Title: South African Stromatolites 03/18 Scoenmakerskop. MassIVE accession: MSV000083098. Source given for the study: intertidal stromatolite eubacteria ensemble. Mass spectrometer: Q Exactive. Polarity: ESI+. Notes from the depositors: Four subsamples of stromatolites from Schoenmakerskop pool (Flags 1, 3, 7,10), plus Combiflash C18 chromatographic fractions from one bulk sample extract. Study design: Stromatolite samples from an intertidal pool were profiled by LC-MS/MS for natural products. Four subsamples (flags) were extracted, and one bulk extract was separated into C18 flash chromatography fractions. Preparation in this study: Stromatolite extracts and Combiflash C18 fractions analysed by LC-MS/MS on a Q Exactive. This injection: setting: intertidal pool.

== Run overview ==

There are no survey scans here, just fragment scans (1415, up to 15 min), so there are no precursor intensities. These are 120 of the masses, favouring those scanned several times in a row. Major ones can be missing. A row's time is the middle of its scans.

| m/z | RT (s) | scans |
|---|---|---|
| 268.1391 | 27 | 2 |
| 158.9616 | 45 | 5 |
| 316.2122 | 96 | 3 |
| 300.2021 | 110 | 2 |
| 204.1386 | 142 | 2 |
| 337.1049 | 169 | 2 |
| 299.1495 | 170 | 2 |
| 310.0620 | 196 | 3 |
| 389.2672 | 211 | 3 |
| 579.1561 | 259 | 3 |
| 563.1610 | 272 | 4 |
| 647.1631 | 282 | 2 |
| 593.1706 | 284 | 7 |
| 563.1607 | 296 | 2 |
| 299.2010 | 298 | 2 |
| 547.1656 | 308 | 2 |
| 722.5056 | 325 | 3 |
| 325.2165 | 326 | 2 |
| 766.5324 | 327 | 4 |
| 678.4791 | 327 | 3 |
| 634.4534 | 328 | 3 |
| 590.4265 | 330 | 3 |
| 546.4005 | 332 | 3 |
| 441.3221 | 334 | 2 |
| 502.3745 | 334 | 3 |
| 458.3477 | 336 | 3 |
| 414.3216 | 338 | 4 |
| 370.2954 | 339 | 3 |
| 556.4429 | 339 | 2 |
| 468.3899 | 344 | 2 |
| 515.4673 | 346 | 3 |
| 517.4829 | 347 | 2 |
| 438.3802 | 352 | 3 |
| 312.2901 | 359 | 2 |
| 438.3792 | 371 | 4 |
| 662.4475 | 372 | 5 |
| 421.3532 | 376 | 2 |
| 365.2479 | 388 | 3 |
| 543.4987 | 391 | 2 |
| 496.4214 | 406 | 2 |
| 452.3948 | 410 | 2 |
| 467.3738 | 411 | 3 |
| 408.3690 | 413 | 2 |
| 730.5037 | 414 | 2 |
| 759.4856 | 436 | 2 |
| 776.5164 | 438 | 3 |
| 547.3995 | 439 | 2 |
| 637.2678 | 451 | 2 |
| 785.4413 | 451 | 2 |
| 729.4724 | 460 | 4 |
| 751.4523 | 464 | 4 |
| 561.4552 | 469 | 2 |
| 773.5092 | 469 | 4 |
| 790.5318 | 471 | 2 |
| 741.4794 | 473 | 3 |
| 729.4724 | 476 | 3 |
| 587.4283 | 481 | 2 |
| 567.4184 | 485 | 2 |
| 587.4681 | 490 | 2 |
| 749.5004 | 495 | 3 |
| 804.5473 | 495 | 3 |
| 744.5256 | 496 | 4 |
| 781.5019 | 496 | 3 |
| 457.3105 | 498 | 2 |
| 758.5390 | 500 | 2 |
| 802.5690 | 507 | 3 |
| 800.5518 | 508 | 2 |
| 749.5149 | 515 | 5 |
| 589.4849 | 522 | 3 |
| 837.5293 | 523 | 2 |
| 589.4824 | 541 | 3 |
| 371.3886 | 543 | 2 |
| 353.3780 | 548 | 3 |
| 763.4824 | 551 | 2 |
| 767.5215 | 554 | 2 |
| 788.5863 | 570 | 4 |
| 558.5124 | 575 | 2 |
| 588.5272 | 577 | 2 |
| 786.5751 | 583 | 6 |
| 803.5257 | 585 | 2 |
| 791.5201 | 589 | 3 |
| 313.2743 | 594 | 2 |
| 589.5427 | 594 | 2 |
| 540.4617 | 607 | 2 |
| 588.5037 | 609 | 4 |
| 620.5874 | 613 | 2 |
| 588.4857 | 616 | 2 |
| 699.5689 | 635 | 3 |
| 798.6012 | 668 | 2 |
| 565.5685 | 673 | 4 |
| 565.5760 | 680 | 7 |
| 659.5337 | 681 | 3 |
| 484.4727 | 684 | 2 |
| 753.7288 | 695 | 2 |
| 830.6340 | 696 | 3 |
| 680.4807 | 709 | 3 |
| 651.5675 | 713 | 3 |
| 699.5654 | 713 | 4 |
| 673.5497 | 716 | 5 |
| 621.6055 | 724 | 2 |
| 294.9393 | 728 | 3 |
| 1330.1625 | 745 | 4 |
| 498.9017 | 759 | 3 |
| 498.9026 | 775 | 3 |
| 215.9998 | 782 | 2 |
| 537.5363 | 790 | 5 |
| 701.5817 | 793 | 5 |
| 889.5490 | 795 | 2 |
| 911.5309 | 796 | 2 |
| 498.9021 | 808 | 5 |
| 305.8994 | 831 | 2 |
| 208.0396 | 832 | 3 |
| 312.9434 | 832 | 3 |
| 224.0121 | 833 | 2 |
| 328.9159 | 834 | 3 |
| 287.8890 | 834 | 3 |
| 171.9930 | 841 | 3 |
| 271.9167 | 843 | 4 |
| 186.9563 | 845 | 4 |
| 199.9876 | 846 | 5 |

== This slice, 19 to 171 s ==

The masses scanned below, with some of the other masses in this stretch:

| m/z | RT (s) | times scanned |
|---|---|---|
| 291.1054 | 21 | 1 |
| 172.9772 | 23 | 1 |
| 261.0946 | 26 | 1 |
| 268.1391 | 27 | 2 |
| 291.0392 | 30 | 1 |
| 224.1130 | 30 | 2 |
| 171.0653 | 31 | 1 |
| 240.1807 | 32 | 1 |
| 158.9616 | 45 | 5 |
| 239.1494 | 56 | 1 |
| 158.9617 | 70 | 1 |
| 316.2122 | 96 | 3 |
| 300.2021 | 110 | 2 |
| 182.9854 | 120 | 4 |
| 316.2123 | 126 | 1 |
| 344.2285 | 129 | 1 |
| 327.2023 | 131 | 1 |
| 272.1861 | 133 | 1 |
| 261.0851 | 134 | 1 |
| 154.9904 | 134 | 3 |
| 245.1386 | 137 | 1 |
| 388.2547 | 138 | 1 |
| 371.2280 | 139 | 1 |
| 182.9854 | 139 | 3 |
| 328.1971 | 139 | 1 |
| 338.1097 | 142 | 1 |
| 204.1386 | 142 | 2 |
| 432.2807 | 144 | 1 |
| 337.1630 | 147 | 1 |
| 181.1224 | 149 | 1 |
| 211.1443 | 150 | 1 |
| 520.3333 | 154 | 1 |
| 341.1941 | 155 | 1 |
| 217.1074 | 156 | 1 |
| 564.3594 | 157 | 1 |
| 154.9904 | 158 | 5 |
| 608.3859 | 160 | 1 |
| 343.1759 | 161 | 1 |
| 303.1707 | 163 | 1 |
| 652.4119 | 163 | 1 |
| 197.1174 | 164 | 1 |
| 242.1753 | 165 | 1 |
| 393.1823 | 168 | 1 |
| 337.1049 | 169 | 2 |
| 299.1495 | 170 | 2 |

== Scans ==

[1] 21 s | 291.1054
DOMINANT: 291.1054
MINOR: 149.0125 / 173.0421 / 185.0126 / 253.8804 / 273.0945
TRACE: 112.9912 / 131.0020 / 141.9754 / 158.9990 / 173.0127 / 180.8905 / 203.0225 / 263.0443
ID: Tentative composition C10H20NaO8+.

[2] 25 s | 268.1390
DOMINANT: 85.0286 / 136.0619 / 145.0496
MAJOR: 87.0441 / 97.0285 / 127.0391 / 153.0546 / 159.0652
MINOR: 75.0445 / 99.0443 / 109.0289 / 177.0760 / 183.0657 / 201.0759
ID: Ion C10H22NO7+, likely [M+NH4]+ of C10H18O7; structure open. Class: Organooxygen compounds.
Assigned peaks: 75.0445 C3H7O2+; 85.0286 C4H5O2+; 87.0441 C4H7O2+; 97.0285 C5H5O2+; 99.0443 C5H7O2+; 109.0289 C6H5O2+; 127.0391 C6H7O3+; 145.0496 C6H9O4+; 153.0546 C8H9O3+; 159.0652 C7H11O4+; 177.0760 C7H13O5+ (loss of C3H9NO2); 183.0657 C9H11O4+; 201.0759 C9H13O5+

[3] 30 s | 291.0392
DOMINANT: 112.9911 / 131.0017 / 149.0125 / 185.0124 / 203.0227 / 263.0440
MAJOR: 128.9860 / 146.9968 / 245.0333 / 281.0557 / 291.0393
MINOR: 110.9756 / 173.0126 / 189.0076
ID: Likely metal adduct ion.

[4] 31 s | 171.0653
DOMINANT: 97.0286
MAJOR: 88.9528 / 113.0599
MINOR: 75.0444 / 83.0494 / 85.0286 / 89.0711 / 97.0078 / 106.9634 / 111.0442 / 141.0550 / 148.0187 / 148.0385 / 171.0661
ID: Composition C8H11O4+; not identified further.
Assigned peaks: 75.0444 C3H7O2+ (loss of C5H4O2); 83.0494 C5H7O+ (loss of C3H4O3); 85.0286 C4H5O2+ (loss of C4H6O2); 97.0286 C5H5O2+ (loss of C3H6O2); 111.0442 C6H7O2+ (loss of C2H4O2); 113.0599 C6H9O2+ (loss of C2H2O2); 141.0550 C7H9O3+ (loss of CH2O); 171.0661 precursor

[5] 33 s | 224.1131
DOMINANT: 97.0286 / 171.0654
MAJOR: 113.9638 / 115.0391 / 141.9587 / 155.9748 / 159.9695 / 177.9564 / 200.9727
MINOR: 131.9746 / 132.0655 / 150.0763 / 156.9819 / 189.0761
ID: Ion C8H18NO6+, likely [M+NH4]+ of C8H14O6; structure open. Much of the strong signal is not assigned to this ion.

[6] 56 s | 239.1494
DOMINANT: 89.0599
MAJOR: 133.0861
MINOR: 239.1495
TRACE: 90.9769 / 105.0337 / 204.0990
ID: Tentatively pentaethylene glycol, OCCOCCOCCOCCOCCO (C10H22O6, [M+H]+).
Structure candidates for C10H22O6 [M+H]+, most likely first: pentaethylene glycol, OCCOCCOCCOCCOCCO 0.65; something else 0.35
Assigned peaks: 89.0599 C4H9O2+; 105.0337 C7H5O+; 133.0861 C6H13O3+; 239.1495 precursor

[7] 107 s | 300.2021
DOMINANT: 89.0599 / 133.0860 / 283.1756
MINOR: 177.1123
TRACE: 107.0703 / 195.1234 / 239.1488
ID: Tentatively Hexaethylene glycol, OCCOCCOCCOCCOCCOCCO (C12H26O7, [M+NH4]+). Class: Organooxygen compounds.
Structure candidates for C12H26O7 [M+NH4]+, most likely first: Hexaethylene glycol, OCCOCCOCCOCCOCCOCCO 0.67; something else 0.33
Assigned peaks: 89.0599 C4H9O2+; 133.0860 C6H13O3+; 195.1234 C8H19O5+; 283.1756 C12H27O7+ (loss of NH3)

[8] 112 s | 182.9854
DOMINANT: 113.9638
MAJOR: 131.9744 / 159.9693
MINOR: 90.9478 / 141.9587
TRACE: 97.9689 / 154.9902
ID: Likely inorganic or metal-containing ion.

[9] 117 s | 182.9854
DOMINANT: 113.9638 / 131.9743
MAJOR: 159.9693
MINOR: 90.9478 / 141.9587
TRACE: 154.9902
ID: Likely inorganic or metal-containing ion.

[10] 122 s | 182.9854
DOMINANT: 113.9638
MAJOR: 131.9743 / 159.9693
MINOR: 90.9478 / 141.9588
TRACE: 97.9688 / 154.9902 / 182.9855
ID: Likely inorganic or metal-containing ion.

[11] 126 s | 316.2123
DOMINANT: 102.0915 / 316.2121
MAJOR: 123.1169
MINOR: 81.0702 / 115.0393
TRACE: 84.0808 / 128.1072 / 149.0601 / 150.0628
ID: Ion C16H30NO5+, likely [M+H]+ of C16H29NO5; structure open. Class: Fatty Acyls.
Structure candidates for C16H29NO5 [M+H]+, most likely first: COC(=O)CCC(=O)OCCN1C(C)(C)CC(O)CC1(C)C 0.11; CC1(C)CC(OC(=O)CCCC(=O)O)CC(C)(C)N1CCO (in silico) 0.03; COC(=O)CCC(=O)OC1CC(C)(C)N(CCO)C(C)(C)C1 (in silico) 0.03; something else 0.83
Assigned peaks: 81.0702 C6H9+; 102.0915 C5H12NO+; 115.0393 C5H7O3+; 123.1169 C9H15+; 316.2121 precursor

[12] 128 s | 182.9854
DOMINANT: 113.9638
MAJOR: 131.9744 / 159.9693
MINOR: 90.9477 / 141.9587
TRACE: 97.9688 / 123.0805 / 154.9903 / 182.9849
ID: Likely inorganic or metal-containing ion.

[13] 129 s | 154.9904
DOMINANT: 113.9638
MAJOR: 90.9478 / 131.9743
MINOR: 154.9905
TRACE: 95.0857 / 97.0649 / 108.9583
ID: Likely inorganic or metal-containing ion.

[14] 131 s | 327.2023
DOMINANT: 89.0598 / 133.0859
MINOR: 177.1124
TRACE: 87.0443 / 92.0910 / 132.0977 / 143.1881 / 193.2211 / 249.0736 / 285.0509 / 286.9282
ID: Likely heptaethylene glycol, OCCOCCOCCOCCOCCOCCOCCO (C14H30O8, [M+H]+). Class: Organooxygen compounds.
Structure candidates for C14H30O8 [M+H]+, most likely first: heptaethylene glycol, OCCOCCOCCOCCOCCOCCOCCO 0.77; something else 0.23
Assigned peaks: 87.0443 C4H7O2+; 89.0598 C4H9O2+ (piece *CCOCCO); 133.0859 C6H13O3+ (piece *CCOCCOCCO); 177.1124 C8H17O4+ (piece *CCOCCOCCOCCO)

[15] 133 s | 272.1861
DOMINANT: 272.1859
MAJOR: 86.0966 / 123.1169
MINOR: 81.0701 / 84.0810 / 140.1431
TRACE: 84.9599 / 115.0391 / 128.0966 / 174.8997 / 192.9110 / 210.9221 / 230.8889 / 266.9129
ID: Ion C14H26NO4+, likely [M+H]+ of C14H25NO4; structure open.
Structure candidates for C14H25NO4 [M+H]+, most likely first: COC(=O)CCC(=O)OC1CC(C)(C)NC(C)(C)C1 0.38; CC1(C)CC(OC(=O)CCCC(=O)O)CC(C)(C)N1 0.37; something else 0.25
Assigned peaks: 81.0701 C6H9+; 84.0810 C5H10N+; 86.0966 C5H12N+; 115.0391 C5H7O3+; 123.1169 C9H15+; 140.1431 C9H18N+; 272.1859 precursor

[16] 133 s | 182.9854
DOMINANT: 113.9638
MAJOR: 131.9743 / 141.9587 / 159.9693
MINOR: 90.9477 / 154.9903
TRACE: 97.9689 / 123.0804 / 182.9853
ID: Likely inorganic or metal-containing ion.

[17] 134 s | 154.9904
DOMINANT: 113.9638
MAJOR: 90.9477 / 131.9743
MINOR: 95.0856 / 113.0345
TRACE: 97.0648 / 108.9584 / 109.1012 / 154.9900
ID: Reads as iron adduct ion (FeC4H7N2O+).

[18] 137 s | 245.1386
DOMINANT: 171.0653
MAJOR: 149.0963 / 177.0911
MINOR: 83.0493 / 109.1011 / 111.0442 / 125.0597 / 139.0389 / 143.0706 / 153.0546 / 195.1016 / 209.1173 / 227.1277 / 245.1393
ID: Ion C12H21O5+, likely [M+H]+ of C12H20O5; structure open.
Assigned peaks: 83.0493 C5H7O+; 109.1011 C8H13+; 111.0442 C6H7O2+; 125.0597 C7H9O2+; 143.0706 C7H11O3+; 149.0963 C10H13O+; 171.0653 C8H11O4+ (loss of C4H10O); 177.0911 C11H13O2+; 195.1016 C11H15O3+; 209.1173 C12H17O3+ (loss of 2 H2O); 227.1277 C12H19O4+ (loss of H2O); 245.1393 precursor

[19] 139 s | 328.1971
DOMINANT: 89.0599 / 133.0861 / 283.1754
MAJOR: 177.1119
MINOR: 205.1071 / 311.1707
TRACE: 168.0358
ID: Tentatively O=COCCOCCOCCOCCOCCOCCO (C13H26O8, [M+NH4]+).
Structure candidates for C13H26O8 [M+NH4]+, most likely first: O=COCCOCCOCCOCCOCCOCCO 0.63; something else 0.37
Assigned peaks: 89.0599 C4H9O2+; 133.0861 C6H13O3+; 177.1119 C8H17O4+; 283.1754 C12H27O7+ (loss of CH3NO); 311.1707 C13H27O8+ (loss of NH3)

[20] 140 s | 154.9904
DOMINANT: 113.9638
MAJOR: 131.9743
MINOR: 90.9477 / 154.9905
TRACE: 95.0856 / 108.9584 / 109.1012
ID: Reads as iron adduct ion (FeC4H7N2O+).

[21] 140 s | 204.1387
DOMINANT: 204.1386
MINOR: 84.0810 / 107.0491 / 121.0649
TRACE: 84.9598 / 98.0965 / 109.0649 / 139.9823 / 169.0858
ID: Composition C13H18NO+; not identified further.
Assigned peaks: 84.0810 C5H10N+; 98.0965 C6H12N+; 107.0491 C7H7O+ (loss of C6H11N); 109.0649 C7H9O+ (loss of C6H9N); 121.0649 C8H9O+ (loss of C5H9N); 204.1386 precursor

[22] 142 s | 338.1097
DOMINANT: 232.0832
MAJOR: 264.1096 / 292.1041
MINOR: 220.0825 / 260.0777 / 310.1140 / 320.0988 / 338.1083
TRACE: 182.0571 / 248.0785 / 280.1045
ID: Ion C13H16N5O6+, likely [M+H]+ of C13H15N5O6; structure open.
Assigned peaks: 232.0832 C10H10N5O2+; 248.0785 C10H10N5O3+ (loss of C3H6O3); 260.0777 C11H10N5O3+ (loss of C2H6O3); 264.1096 C11H14N5O3+ (loss of C2H2O3); 292.1041 C12H14N5O4+ (loss of CH2O2); 310.1140 C12H16N5O5+ (loss of CO); 320.0988 C13H14N5O5+ (loss of H2O); 338.1083 precursor

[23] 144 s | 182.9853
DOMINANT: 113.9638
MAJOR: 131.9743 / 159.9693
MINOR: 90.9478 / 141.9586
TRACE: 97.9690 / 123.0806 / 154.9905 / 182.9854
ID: Likely inorganic or metal-containing ion.

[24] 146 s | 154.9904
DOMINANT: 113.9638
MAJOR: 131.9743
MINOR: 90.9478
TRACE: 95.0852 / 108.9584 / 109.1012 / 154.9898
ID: Reads as iron adduct ion (FeC4H7N2O+).

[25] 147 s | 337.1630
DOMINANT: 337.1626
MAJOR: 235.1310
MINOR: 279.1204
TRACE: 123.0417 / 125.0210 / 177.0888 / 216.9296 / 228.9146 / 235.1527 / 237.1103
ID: Formula candidates: C16H26NaO6+ 0.09.

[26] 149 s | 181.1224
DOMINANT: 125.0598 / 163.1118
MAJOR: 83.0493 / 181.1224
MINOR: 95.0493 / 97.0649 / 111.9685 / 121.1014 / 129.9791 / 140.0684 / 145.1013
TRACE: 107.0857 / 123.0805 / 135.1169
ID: Composition C11H17O2+; not identified further.
Assigned peaks: 83.0493 C5H7O+ (loss of C6H10O); 95.0493 C6H7O+ (loss of C5H10O); 97.0649 C6H9O+ (loss of C5H8O); 121.1014 C9H13+ (loss of C2H4O2); 125.0598 C7H9O2+ (loss of C4H8); 135.1169 C10H15+ (loss of CH2O2); 145.1013 C11H13+ (loss of 2 H2O); 163.1118 C11H15O+ (loss of H2O); 181.1224 precursor

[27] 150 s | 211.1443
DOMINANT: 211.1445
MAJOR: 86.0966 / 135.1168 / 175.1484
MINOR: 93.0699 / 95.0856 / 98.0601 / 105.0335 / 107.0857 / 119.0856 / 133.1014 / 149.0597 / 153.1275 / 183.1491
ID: Tentative composition C11H19N2O2+. Class: Carboxylic acids and derivatives.
Assigned peaks: 86.0966 C5H12N+; 93.0699 C7H9+; 95.0856 C7H11+; 98.0601 C5H8NO+; 105.0335 C7H5O+; 107.0857 C8H11+; 119.0856 C9H11+ (loss of C2H8N2O2); 133.1014 C10H13+ (loss of CH6N2O2); 135.1168 C10H15+ (loss of CH4N2O2); 153.1275 C10H17O+ (loss of CH2N2O); 183.1491 C10H19N2O+ (loss of CO); 211.1445 precursor

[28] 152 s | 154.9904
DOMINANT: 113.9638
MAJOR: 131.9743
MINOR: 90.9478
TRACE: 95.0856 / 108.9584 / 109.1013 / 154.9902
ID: Reads as iron adduct ion (FeC4H7N2O+).

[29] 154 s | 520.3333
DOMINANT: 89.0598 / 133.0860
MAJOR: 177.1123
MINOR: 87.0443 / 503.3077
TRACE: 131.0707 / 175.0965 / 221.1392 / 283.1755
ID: [M+NH4]+ of undecaethylene glycol (C22H46O12); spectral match. OCCOCCOCCOCCOCCOCCOCCOCCOCCOCCOCCO. Belongs to Organooxygen compounds.
Assigned peaks: 87.0443 C4H7O2+; 89.0598 C4H9O2+ (piece *CCOCCO); 131.0707 C6H11O3+; 133.0860 C6H13O3+ (piece *CCOCCOCCO); 175.0965 C8H15O4+; 177.1123 C8H17O4+ (piece *CCOCCOCCOCCO); 221.1392 C10H21O5+ (piece *CCOCCOCCOCCOCCO); 503.3077 C22H47O12+ (loss of NH3)

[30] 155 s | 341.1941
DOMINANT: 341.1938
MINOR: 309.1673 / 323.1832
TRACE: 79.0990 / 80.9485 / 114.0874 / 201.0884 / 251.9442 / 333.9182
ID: Tentative composition C16H30NaO6+.
Assigned peaks: 309.1673 C15H26NaO5+ (loss of CH4O); 323.1832 C16H28NaO5+ (loss of H2O); 341.1938 precursor

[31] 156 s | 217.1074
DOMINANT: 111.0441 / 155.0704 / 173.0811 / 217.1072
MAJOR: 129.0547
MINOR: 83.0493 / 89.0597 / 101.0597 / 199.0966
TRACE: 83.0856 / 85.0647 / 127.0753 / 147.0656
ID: Composition C10H17O5+; not identified further.
Assigned peaks: 83.0493 C5H7O+; 89.0597 C4H9O2+; 101.0597 C5H9O2+; 111.0441 C6H7O2+; 129.0547 C6H9O3+ (loss of C4H8O2); 155.0704 C8H11O3+ (loss of C2H6O2); 173.0811 C8H13O4+ (loss of C2H4O); 199.0966 C10H15O4+ (loss of H2O); 217.1072 precursor

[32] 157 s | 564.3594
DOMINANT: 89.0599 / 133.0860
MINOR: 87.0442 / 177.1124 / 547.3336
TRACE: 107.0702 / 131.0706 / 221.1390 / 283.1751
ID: Level 2: dodecaethylene glycol | C24H50O13 | [M+NH4]+ | OCCOCCOCCOCCOCCOCCOCCOCCOCCOCCOCCOCCO. (Organic oxygen compounds > Organooxygen compounds).
Assigned peaks: 87.0442 C4H7O2+; 89.0599 C4H9O2+ (piece *CCOCCO); 131.0706 C6H11O3+; 133.0860 C6H13O3+ (piece *CCOCCOCCO); 177.1124 C8H17O4+ (piece *CCOCCOCCOCCO); 221.1390 C10H21O5+ (piece *CCOCCOCCOCCOCCO); 547.3336 C24H51O13+ (loss of NH3)

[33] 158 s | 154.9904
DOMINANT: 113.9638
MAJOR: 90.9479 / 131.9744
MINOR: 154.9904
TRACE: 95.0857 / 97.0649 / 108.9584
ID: Reads as iron adduct ion (FeC4H7N2O+).

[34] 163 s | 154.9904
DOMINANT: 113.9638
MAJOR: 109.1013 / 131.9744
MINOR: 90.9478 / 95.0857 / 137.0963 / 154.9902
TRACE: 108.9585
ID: Reads as iron adduct ion (FeC4H7N2O+).

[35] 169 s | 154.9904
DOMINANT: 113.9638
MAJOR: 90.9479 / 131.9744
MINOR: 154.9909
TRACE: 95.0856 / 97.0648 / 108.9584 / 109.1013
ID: Reads as iron adduct ion (FeC4H7N2O+).

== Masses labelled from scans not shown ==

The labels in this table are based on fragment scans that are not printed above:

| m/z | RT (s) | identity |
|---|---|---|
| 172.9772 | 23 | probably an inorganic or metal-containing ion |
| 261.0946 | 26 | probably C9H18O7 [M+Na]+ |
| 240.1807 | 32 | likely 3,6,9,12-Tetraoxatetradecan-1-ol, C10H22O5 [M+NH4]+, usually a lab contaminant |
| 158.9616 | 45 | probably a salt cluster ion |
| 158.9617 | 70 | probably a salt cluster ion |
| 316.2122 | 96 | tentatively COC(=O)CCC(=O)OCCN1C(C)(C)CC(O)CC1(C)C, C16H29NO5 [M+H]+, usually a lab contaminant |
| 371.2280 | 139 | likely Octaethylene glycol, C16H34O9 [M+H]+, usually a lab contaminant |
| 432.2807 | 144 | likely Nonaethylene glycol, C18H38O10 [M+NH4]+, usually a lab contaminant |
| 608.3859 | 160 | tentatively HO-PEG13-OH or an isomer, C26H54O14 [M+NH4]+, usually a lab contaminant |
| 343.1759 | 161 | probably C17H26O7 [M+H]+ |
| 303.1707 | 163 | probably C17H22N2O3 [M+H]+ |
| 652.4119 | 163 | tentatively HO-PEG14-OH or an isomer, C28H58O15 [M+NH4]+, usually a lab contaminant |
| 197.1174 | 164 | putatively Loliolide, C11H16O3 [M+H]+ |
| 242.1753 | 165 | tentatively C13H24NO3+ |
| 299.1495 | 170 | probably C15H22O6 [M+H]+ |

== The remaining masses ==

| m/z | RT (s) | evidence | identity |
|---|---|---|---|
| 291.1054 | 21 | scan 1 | tentatively C10H20NaO8+ |
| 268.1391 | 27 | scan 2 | probably C10H18O7 [M+NH4]+ |
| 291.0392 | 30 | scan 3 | probably a metal adduct ion |
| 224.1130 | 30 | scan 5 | probably C8H14O6 [M+NH4]+ (the spectrum may be mixed) |
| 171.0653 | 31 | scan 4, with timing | probably [M+H-2H2O]+ of the molecule that gives 224.1130 (C8H14O6) |
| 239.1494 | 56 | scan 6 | tentatively pentaethylene glycol, C10H22O6 [M+H]+, usually a lab contaminant |
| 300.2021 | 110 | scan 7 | tentatively Hexaethylene glycol, C12H26O7 [M+NH4]+, usually a lab contaminant |
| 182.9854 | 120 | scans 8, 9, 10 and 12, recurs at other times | probably an inorganic or metal-containing ion (perhaps background, or a peak's tail) |
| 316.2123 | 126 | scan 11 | probably C16H29NO5 [M+H]+ |
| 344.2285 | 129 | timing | probably [M+NH4]+ of the molecule that gives 327.2023 (likely heptaethylene glycol), usually a lab contaminant |
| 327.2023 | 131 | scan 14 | likely heptaethylene glycol, C14H30O8 [M+H]+, usually a lab contaminant |
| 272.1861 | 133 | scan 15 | probably C14H25NO4 [M+H]+ |
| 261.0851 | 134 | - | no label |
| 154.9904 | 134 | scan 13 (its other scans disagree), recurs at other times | probably an inorganic or metal-containing ion (perhaps background, or a peak's tail) |
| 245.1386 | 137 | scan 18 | probably C12H20O5 [M+H]+ |
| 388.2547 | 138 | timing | probably [M+NH4]+ of the molecule that gives 371.2280 (likely Octaethylene glycol), usually a lab contaminant |
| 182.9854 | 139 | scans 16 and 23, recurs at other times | probably an inorganic or metal-containing ion (perhaps background, or a peak's tail) |
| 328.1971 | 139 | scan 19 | tentatively O=COCCOCCOCCOCCOCCOCCO, C13H26O8 [M+NH4]+, usually a lab contaminant |
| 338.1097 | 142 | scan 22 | probably C13H15N5O6 [M+H]+ |
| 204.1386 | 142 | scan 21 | C13H18NO+ |
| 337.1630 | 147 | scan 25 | no label |
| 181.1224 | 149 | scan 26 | C11H17O2+ |
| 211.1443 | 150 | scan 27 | tentatively C11H19N2O2+ |
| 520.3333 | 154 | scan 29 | putatively undecaethylene glycol, C22H46O12 [M+NH4]+, usually a lab contaminant |
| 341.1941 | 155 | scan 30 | tentatively C16H30NaO6+ |
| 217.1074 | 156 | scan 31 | C10H17O5+ |
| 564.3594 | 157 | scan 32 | putatively dodecaethylene glycol, C24H50O13 [M+NH4]+, usually a lab contaminant |
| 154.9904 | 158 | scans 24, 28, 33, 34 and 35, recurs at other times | probably an iron adduct ion (perhaps background, or a peak's tail) |
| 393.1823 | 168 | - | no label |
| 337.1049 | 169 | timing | probably [M+K]+ of the molecule that gives 299.1495 (C15H22O6) |

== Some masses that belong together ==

- At 30 s, 2 masses probably come from one molecule, C8H14O6: 224.1130 [M+NH4]+ and 171.0653 [M+H-2H2O]+.
- At 131 s, 2 masses probably come from one molecule, likely heptaethylene glycol (C14H30O8), usually a lab contaminant: 327.2023 [M+H]+ and 344.2285 [M+NH4]+.
- At 139 s, 2 masses probably come from one molecule, likely Octaethylene glycol (C16H34O9), usually a lab contaminant: 371.2280 [M+H]+ and 388.2547 [M+NH4]+.
- At 170 s, 2 masses probably come from one molecule, C15H22O6: 299.1495 [M+H]+ and 337.1049 [M+K]+.